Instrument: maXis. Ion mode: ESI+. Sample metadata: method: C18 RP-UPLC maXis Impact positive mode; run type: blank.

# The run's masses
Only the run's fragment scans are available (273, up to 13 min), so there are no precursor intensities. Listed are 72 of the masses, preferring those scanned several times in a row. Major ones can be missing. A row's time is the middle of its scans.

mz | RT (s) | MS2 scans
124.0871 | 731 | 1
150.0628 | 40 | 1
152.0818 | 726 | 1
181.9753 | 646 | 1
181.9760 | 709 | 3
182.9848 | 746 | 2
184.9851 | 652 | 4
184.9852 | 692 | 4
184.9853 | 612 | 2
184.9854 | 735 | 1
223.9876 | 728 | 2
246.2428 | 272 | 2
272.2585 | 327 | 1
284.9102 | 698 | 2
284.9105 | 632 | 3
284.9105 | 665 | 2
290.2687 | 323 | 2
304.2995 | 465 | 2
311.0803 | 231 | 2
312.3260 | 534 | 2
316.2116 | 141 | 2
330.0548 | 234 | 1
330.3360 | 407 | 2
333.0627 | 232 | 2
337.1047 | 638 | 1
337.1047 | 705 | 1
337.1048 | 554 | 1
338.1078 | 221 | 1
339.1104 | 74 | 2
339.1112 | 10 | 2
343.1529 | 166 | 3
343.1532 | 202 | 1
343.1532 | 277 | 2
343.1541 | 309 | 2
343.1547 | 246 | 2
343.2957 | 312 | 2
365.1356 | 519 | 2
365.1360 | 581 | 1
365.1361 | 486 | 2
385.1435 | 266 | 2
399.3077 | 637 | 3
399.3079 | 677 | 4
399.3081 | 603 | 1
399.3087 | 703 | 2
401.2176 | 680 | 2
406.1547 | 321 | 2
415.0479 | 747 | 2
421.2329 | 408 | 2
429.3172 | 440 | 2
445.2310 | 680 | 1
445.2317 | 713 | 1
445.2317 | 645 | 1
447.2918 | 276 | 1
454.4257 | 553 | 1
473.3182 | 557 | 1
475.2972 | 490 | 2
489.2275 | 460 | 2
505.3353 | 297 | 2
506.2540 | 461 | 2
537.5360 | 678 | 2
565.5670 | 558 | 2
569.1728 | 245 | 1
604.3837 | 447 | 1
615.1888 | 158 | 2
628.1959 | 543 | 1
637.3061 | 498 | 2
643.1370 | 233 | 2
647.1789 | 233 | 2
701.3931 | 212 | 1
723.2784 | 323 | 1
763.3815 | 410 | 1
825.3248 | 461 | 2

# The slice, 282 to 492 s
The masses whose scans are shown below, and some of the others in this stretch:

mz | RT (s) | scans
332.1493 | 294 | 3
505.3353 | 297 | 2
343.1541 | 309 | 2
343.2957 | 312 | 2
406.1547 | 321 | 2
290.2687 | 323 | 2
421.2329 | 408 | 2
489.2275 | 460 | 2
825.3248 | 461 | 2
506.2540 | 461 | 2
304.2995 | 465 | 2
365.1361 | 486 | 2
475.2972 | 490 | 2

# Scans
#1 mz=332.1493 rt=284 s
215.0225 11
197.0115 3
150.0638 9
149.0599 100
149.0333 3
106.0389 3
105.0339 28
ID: Diethylene glycol dibenzoate, O=C(OCCOCCOC(=O)c1ccccc1)c1ccccc1; C18H18O5, [M+NH4]+. No standard was run. (p = 0.97). Likely class: Benzene and substituted derivatives.
Assigned peaks:
  105.0339: C7H5O+ benzoyl
  149.0599: C9H9O2+ (*CCOC(=O)c1ccccc1)
Possible structures for C18H18O5 [M+NH4]+ (probability):
  Diethylene glycol dibenzoate, O=C(OCCOCCOC(=O)c1ccccc1)c1ccccc1, p=0.97
  other, p=0.03

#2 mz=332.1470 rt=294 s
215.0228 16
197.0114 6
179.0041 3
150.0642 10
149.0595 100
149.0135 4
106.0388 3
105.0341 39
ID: Diethylene glycol dibenzoate, O=C(OCCOCCOC(=O)c1ccccc1)c1ccccc1; C18H18O5, [M+NH4]+. No standard was run. (p = 0.95). Likely class: Benzene and substituted derivatives.
Assigned peaks:
  105.0341: C7H5O+ benzoyl
  149.0595: C9H9O2+ (*CCOC(=O)c1ccccc1)
Possible structures for C18H18O5 [M+NH4]+ (probability):
  Diethylene glycol dibenzoate, O=C(OCCOCCOC(=O)c1ccccc1)c1ccccc1, p=0.95
  other, p=0.05

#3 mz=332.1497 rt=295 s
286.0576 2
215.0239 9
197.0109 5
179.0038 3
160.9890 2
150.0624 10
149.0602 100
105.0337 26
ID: Diethylene glycol dibenzoate, O=C(OCCOCCOC(=O)c1ccccc1)c1ccccc1; C18H18O5, [M+NH4]+. No standard was run. (p = 0.97). Likely class: Benzene and substituted derivatives.
Assigned peaks:
  105.0337: C7H5O+ benzoyl
  149.0602: C9H9O2+ (*CCOC(=O)c1ccccc1)
Possible structures for C18H18O5 [M+NH4]+ (probability):
  Diethylene glycol dibenzoate, O=C(OCCOCCOC(=O)c1ccccc1)c1ccccc1, p=0.97
  other, p=0.03

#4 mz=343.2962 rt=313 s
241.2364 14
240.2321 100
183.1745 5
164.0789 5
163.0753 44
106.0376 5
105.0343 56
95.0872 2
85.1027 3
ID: The ion is C19H39N2O3+. (p = 1.00). Likely class: Carboxylic acids and derivatives.
Assigned peaks:
  105.0343: C7H5O+
  163.0753: C10H11O2+
  183.1745: C12H23O+ (loss of C7H16N2O2)
  240.2321: C15H30NO+ (loss of C4H9NO2)

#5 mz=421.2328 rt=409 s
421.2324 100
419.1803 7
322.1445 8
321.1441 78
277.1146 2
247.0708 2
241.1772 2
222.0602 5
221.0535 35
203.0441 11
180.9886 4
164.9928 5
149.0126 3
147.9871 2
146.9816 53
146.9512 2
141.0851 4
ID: The ion is C18H39NaO7P+. (p = 1.00).
Assigned peaks:
  146.9816: C2H5NaO4P+
  164.9928: C2H7NaO5P+
  203.0441: C6H13NaO4P+
  321.1441: C12H27NaO6P+ (loss of C6H12O)
  421.2324: C18H39NaO7P+ precursor

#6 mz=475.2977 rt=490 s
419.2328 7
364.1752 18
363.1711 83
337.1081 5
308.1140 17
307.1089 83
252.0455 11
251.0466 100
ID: Likely formula C28H43O4P ([M+H]+, ion C28H44O4P+). (p = 0.90).
Assigned peaks:
  251.0466: C12H12O4P+
  307.1089: C16H20O4P+ (loss of C12H24)
  363.1711: C20H28O4P+ (loss of C8H16)
  419.2328: C24H36O4P+ (loss of C4H8)

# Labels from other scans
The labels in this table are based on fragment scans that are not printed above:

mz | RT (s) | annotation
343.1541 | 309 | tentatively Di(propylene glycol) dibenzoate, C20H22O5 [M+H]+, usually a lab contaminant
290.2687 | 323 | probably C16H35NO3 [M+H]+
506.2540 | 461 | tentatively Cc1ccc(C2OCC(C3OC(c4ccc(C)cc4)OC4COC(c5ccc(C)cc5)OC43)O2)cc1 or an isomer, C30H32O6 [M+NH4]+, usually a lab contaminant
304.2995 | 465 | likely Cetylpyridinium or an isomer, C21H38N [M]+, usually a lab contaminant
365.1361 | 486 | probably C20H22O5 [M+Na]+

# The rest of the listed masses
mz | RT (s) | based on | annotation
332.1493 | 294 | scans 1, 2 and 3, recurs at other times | Diethylene glycol dibenzoate, C18H18O5 [M+NH4]+, usually a lab contaminant (perhaps background, or a peak's tail)
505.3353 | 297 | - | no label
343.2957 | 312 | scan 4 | C19H39N2O3+
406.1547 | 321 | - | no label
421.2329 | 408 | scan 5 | C18H39NaO7P+
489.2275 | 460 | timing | probably [M+H]+ of the molecule that gives 506.2540 (C30H32O6), usually a lab contaminant
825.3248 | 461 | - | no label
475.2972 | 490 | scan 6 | probably C28H43O4P [M+H]+

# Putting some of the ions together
- At 461 s, 2 masses probably come from one molecule, tentatively Cc1ccc(C2OCC(C3OC(c4ccc(C)cc4)OC4COC(c5ccc(C)cc5)OC43)O2)cc1 or an isomer (C30H32O6), usually a lab contaminant: 506.2540 [M+NH4]+ and 489.2275 [M+H]+.